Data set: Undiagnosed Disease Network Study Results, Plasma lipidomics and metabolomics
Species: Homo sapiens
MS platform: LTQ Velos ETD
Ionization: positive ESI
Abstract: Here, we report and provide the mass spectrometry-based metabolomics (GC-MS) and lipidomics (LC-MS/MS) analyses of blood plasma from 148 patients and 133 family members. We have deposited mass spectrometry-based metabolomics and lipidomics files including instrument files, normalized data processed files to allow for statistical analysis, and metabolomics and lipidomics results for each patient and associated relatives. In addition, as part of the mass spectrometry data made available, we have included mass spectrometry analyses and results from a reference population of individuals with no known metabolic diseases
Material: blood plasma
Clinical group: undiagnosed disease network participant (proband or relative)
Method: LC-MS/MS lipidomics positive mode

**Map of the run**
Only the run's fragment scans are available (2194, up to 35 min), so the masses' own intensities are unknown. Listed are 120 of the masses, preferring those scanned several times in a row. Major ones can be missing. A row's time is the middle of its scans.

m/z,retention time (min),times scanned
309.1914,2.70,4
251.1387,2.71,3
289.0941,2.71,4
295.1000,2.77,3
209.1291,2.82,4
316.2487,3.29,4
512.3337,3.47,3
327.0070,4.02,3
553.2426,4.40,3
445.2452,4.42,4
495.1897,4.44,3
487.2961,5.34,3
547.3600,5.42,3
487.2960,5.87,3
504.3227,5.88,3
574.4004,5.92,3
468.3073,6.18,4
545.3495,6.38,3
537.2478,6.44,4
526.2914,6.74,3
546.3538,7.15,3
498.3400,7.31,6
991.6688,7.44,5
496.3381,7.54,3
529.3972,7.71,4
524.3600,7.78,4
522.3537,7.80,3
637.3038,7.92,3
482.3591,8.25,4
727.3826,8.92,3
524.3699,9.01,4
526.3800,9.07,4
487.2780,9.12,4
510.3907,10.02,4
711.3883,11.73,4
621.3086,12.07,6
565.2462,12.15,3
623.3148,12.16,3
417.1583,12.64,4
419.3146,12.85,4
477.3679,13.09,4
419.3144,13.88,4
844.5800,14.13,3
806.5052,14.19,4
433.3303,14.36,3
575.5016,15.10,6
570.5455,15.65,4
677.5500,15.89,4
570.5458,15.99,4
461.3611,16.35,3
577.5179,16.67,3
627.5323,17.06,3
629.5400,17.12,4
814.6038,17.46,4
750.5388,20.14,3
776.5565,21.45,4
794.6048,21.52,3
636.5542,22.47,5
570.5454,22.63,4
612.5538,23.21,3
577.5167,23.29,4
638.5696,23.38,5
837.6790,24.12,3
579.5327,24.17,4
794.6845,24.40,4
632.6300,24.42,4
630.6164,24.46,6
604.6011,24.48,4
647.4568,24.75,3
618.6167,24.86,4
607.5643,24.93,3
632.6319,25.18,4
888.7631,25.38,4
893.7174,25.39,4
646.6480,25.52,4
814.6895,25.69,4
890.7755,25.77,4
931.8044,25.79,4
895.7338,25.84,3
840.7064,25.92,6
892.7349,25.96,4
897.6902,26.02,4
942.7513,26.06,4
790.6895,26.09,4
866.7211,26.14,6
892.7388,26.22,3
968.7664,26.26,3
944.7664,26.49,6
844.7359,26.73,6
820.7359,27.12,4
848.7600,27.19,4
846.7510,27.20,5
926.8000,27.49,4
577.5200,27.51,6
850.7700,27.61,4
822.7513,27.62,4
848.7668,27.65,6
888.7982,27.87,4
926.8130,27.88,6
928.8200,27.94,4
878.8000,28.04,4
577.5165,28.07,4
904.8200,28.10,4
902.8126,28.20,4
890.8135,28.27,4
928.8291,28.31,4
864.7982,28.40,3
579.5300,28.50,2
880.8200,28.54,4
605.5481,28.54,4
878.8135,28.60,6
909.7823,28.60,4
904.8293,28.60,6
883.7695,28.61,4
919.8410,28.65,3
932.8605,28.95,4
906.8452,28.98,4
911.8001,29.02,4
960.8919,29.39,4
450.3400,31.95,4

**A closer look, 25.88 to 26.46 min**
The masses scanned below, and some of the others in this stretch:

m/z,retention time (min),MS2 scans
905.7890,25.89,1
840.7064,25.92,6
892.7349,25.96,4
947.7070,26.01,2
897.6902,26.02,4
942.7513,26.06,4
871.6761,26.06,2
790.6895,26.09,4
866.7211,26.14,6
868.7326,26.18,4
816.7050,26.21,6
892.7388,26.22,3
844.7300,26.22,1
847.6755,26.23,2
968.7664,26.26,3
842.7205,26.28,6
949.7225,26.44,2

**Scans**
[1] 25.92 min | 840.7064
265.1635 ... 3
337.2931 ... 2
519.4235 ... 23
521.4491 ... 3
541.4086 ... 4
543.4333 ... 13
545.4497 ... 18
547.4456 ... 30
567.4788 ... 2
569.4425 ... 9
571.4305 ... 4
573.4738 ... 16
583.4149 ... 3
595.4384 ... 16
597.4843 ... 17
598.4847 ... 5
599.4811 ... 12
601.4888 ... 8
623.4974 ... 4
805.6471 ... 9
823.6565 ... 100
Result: Tentative composition C53H94NO6+. Much of the strong signal is not assigned to this ion.

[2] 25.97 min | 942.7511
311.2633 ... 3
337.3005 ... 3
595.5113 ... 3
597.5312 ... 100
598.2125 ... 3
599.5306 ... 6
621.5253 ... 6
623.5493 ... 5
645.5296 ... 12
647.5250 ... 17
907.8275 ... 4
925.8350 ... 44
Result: Tentative composition C61H100NO6+.
Fragment ions:
  645.5296: C40H71NO5+•
  647.5250: C40H71O6+

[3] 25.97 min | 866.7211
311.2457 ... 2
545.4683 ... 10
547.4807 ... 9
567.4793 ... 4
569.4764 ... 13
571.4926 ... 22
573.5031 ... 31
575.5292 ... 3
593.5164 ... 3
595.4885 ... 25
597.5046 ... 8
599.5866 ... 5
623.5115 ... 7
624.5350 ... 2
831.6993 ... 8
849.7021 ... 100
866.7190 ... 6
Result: Tentative composition C55H96NO6+.

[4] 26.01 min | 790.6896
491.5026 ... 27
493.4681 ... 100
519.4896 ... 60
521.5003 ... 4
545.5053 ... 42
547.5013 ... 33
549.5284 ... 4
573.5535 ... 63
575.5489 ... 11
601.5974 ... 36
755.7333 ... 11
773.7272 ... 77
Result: Ion formula C49H92NO6+; adduct and structure open. A better scan would help confirm this.

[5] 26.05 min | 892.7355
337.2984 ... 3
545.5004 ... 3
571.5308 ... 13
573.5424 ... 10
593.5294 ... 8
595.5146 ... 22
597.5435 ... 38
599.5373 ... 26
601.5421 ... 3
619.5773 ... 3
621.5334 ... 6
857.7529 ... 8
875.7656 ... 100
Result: Tentative composition C57H98NO6+.
Fragment ions:
  573.5424: C35H73O5+
  593.5294: C41H69O2+
  597.5435: C37H73O5+
  599.5373: C40H71O3+

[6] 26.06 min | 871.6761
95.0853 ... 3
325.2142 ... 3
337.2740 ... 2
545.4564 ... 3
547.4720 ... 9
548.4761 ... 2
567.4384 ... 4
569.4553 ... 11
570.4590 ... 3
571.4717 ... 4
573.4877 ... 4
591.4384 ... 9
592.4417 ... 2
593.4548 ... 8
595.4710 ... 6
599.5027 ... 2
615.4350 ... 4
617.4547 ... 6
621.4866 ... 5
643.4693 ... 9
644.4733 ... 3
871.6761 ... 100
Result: Ion C55H92NaO6+, likely [M+Na]+ of C55H92O6; structure open. Class: Glycerolipids.
Fragment ions:
  95.0853: C7H11+
  325.2142: C20H30NaO2+
  337.2740: C21H37O3+
  545.4564: C35H61O4+
  547.4720: C35H63O4+
  571.4717: C37H63O4+
  573.4877: C37H65O4+
  599.5027: C39H67O4+
  615.4350: C39H60NaO4+
  643.4693: C41H64NaO4+
  871.6761: C55H92NaO6+ precursor

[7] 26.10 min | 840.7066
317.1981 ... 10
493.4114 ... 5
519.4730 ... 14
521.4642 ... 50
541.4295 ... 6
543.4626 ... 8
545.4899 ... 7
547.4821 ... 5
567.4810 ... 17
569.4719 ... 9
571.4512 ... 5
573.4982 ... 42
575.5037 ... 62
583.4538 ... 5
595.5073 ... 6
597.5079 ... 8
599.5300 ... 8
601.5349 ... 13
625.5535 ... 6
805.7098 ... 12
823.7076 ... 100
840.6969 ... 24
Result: Tentative composition C53H94NO6+.

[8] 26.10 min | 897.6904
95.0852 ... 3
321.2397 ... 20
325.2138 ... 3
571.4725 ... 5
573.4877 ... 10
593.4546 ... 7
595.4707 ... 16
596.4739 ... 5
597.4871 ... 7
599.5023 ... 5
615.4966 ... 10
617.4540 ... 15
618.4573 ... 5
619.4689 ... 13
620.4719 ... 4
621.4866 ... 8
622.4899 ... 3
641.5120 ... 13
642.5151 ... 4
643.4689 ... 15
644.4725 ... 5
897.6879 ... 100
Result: Ion C57H94NaO6+, likely [M+Na]+ of C57H94O6; structure open.
Fragment ions:
  95.0852: C7H11+
  321.2397: C18H34NaO3+
  325.2138: C20H30NaO2+
  571.4725: C37H63O4+
  573.4877: C37H65O4+
  597.4871: C39H65O4+
  897.6879: C57H94NaO6+ precursor

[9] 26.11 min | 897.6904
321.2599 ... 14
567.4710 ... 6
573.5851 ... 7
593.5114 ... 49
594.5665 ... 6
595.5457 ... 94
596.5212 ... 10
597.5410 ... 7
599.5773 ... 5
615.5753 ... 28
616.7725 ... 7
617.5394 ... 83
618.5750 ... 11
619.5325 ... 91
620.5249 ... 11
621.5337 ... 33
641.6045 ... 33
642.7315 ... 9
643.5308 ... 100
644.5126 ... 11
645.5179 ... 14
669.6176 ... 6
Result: Ion C57H94NaO6+, likely [M+Na]+ of C57H94O6; structure open. A better scan would help confirm this.
Fragment ions:
  595.5457: C41H71O2+
  599.5773: C41H75O2+
  641.6045: C40H81O5+
  643.5308: C41H71O5+
  645.5179: C42H70NaO3+
  669.6176: C45H81O3+

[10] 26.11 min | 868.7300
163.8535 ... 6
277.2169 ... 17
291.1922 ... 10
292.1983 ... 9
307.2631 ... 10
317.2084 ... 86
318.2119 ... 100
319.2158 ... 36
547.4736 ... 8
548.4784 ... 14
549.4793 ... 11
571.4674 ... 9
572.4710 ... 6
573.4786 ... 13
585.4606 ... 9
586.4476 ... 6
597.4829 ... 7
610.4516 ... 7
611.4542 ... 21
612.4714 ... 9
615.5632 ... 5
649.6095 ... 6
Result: Tentative composition C55H96NO6+. What was isolated is the M+2 isotope of that ion.

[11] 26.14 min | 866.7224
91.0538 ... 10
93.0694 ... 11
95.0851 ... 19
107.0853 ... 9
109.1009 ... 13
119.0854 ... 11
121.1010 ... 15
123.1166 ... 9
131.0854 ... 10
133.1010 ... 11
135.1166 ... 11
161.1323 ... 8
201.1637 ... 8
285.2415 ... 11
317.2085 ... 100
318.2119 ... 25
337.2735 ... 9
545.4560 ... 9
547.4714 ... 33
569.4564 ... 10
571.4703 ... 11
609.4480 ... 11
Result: Comes out with scan 6, and together they fit one molecule, C55H92O6, as [M+Na]+ there and [M+NH4]+ here. That would make the ion C55H96NO6+.
Fragment ions:
  91.0538: C7H7+
  93.0694: C7H9+
  95.0851: C7H11+
  107.0853: C8H11+
  109.1009: C8H13+
  119.0854: C9H11+
  121.1010: C9H13+
  123.1166: C9H15+
  131.0854: C10H11+
  133.1010: C10H13+
  135.1166: C10H15+
  161.1323: C12H17+
  201.1637: C15H21+
  285.2415: C17H33O3+
  337.2735: C21H37O3+
  545.4560: C35H61O4+
  547.4714: C35H63O4+
  569.4564: C37H61O4+
  571.4703: C37H63O4+
  609.4480: C39H61O5+

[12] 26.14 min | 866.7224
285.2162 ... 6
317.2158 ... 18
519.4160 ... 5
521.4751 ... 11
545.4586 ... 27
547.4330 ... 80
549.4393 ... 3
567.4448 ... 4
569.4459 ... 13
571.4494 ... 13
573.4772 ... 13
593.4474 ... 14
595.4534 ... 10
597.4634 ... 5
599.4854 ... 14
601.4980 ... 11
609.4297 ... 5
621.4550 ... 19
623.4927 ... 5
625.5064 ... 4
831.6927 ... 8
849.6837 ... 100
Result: Comes out with scan 6, and the two masses fit one molecule, C55H92O6, as [M+Na]+ there and [M+NH4]+ here. So this ion is probably C55H96NO6+.

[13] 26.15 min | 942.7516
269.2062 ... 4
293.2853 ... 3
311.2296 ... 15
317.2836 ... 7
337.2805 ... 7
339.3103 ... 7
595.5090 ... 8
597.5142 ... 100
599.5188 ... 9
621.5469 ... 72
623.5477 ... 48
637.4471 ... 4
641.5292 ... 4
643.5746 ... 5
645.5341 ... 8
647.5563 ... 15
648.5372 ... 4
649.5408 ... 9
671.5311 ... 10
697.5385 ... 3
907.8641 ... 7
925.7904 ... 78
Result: Tentative composition C61H100NO6+.

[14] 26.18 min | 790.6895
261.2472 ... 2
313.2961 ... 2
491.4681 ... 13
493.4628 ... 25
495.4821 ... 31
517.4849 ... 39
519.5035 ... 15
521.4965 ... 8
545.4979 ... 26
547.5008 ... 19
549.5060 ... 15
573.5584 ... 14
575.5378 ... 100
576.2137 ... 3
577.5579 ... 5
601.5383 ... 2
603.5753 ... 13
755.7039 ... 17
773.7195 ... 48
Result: Tentative composition C49H92NO6+.
Fragment ions:
  493.4628: C32H61O3+
  517.4849: C34H63NO2+•
  573.5584: C39H73O2+
  575.5378: C38H71O3+

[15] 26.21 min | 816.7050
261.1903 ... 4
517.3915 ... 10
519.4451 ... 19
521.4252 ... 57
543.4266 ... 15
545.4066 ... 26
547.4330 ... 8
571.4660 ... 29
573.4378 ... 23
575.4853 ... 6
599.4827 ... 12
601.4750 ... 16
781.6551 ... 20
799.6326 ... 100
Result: Ion formula C51H94NO6+; adduct and structure open.

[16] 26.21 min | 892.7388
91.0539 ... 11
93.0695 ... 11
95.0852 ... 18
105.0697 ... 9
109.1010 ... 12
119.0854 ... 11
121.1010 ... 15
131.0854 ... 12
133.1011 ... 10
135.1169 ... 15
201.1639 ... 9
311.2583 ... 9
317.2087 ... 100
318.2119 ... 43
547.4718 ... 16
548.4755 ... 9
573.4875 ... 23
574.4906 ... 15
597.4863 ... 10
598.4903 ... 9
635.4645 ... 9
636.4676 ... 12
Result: Ion formula C57H98NO6+; adduct and structure open.

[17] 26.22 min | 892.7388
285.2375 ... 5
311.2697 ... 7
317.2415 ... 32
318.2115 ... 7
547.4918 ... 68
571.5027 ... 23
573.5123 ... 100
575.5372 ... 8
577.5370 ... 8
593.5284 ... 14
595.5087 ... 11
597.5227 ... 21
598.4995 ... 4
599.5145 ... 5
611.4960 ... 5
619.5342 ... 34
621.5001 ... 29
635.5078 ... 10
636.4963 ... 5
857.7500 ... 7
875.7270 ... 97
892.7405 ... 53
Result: Tentative composition C57H98NO6+. A better scan would help confirm this.

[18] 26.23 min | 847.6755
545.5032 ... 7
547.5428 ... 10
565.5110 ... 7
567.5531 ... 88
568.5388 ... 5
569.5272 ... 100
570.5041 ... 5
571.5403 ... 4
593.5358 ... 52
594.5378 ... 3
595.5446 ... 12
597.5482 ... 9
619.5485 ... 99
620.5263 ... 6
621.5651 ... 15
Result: Ion formula C53H92NaO6+; adduct and structure open. A better scan would help confirm this.

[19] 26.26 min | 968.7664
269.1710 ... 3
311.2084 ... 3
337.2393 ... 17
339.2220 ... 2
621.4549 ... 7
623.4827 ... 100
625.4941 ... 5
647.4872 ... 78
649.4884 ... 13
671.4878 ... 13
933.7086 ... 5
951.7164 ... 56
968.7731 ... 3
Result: Ion formula C63H102NO6+; adduct and structure open. Class: Glycerolipids.
Fragment ions:
  337.2393: C23H31NO+•
  623.4827: C44H63O2+
  625.4941: C44H65O2+
  647.4872: C42H65NO4+•
  671.4878: C44H65NO4+•
  968.7731: C63H102NO6+ precursor

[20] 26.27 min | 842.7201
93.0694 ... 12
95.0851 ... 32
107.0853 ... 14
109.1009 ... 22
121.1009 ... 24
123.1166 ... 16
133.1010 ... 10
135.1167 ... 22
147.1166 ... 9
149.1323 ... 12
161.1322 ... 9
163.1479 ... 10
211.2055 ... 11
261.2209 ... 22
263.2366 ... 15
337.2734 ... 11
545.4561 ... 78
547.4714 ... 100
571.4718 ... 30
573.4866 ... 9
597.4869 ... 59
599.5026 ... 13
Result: triacylglycerol; TG 50:5; C53H92O6; [M+NH4]+.
Fragment ions:
  93.0694: C7H9+
  95.0851: C7H11+
  107.0853: C8H11+
  109.1009: C8H13+
  121.1009: C9H13+
  123.1166: C9H15+
  133.1010: C10H13+
  135.1167: C10H15+
  147.1166: C11H15+
  149.1323: C11H17+
  161.1322: C12H17+
  163.1479: C12H19+
  211.2055: C14H27O+
  261.2209: C18H29O+
  263.2366: C18H31O+
  337.2734: C21H37O3+
  545.4561: C35H61O4+
  547.4714: C35H63O4+
  571.4718: C37H63O4+
  573.4866: C37H65O4+
  597.4869: C39H65O4+
  599.5026: C39H67O4+

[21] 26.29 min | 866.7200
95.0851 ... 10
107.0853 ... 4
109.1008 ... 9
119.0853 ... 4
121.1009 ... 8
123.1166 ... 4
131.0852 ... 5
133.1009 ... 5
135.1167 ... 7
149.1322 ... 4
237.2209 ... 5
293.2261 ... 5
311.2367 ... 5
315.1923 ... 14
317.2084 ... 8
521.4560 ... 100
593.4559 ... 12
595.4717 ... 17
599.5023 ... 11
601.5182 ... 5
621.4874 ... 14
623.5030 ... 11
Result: This mass peaks at the same time as that of scan 6, and the two masses fit one molecule, C55H92O6, as [M+Na]+ there and [M+NH4]+ here. Level 3: TG 52:7 | C55H92O6 | [M+NH4]+.
Fragment ions:
  95.0851: C7H11+
  107.0853: C8H11+
  109.1008: C8H13+
  119.0853: C9H11+
  121.1009: C9H13+
  123.1166: C9H15+
  131.0852: C10H11+
  133.1009: C10H13+
  135.1167: C10H15+
  149.1322: C11H17+
  237.2209: C16H29O+
  293.2261: C22H29+
  311.2367: C22H31O+
  521.4560: C33H61O4+
  593.4559: C39H61O4+
  595.4717: C39H63O4+
  599.5023: C39H67O4+
  601.5182: C39H69O4+
  621.4874: C41H65O4+
  623.5030: C41H67O4+

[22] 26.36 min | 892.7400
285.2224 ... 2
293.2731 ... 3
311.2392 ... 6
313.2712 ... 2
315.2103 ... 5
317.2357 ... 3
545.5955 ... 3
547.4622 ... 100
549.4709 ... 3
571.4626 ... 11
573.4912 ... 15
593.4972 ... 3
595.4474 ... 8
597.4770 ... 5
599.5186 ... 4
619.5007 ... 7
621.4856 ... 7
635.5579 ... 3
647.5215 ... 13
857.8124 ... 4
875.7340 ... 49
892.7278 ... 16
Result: Tentative composition C57H98NO6+. A better scan would help confirm this.

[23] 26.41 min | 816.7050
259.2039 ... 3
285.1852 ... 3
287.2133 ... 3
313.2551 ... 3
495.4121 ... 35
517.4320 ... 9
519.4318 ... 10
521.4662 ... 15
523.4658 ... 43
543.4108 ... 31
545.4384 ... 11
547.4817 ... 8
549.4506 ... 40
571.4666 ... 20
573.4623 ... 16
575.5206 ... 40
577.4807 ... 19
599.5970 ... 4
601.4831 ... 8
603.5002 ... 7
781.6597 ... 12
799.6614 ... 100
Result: Tentative composition C51H94NO6+.

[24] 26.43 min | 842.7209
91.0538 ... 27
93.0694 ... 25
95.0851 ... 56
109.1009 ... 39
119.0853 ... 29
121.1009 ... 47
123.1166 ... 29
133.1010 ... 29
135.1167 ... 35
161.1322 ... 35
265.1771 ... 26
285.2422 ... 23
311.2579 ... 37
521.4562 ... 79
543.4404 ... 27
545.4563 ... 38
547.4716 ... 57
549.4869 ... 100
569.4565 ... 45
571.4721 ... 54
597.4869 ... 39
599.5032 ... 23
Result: Level 3: TG 50:5 | C53H92O6 | [M+NH4]+. Sum composition; the individual chains are not resolved.
Fragment ions:
  91.0538: C7H7+
  93.0694: C7H9+
  95.0851: C7H11+
  109.1009: C8H13+
  119.0853: C9H11+
  121.1009: C9H13+
  123.1166: C9H15+
  133.1010: C10H13+
  135.1167: C10H15+
  161.1322: C12H17+
  285.2422: C17H33O3+
  311.2579: C19H35O3+
  521.4562: C33H61O4+
  543.4404: C35H59O4+
  545.4563: C35H61O4+
  547.4716: C35H63O4+
  549.4869: C35H65O4+
  569.4565: C37H61O4+
  571.4721: C37H63O4+
  597.4869: C39H65O4+
  599.5032: C39H67O4+

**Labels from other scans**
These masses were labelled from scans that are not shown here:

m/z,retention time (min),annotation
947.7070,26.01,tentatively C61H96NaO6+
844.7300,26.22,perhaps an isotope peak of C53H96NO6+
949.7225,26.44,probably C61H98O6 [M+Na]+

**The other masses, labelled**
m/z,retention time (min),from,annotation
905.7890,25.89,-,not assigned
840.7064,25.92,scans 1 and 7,tentatively C53H94NO6+ (the spectrum may be mixed)
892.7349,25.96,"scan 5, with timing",probably [M+NH4]+ of the molecule that gives 897.6902 (C57H94O6)
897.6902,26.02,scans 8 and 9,probably C57H94O6 [M+Na]+
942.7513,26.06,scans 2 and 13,tentatively C61H100NO6+
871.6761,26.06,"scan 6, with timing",probably [M+Na]+ of the molecule that gives 866.7211 (TG 52:7)
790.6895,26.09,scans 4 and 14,probably C49H92NO6+
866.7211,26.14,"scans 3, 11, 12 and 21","TG 52:7, C55H92O6 [M+NH4]+"
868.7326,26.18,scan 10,perhaps an isotope peak of C55H96NO6+
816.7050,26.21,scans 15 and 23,probably C51H94NO6+
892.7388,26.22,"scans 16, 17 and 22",probably C57H98NO6+
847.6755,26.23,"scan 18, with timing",probably [M+Na]+ of the molecule that gives 842.7205 (TG 50:5)
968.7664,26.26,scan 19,C63H102NO6+
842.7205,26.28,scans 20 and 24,"TG 50:5, C53H92O6 [M+NH4]+"

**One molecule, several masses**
- At 26.02 min, 2 masses probably come from one molecule, C57H94O6: 897.6902 [M+Na]+ and 892.7349 [M+NH4]+.
- At 26.14 min, 2 masses probably come from one molecule, TG 52:7 (C55H92O6): 866.7211 [M+NH4]+ and 871.6761 [M+Na]+.
- At 26.28 min, 2 masses probably come from one molecule, TG 50:5 (C53H92O6): 842.7205 [M+NH4]+ and 847.6755 [M+Na]+.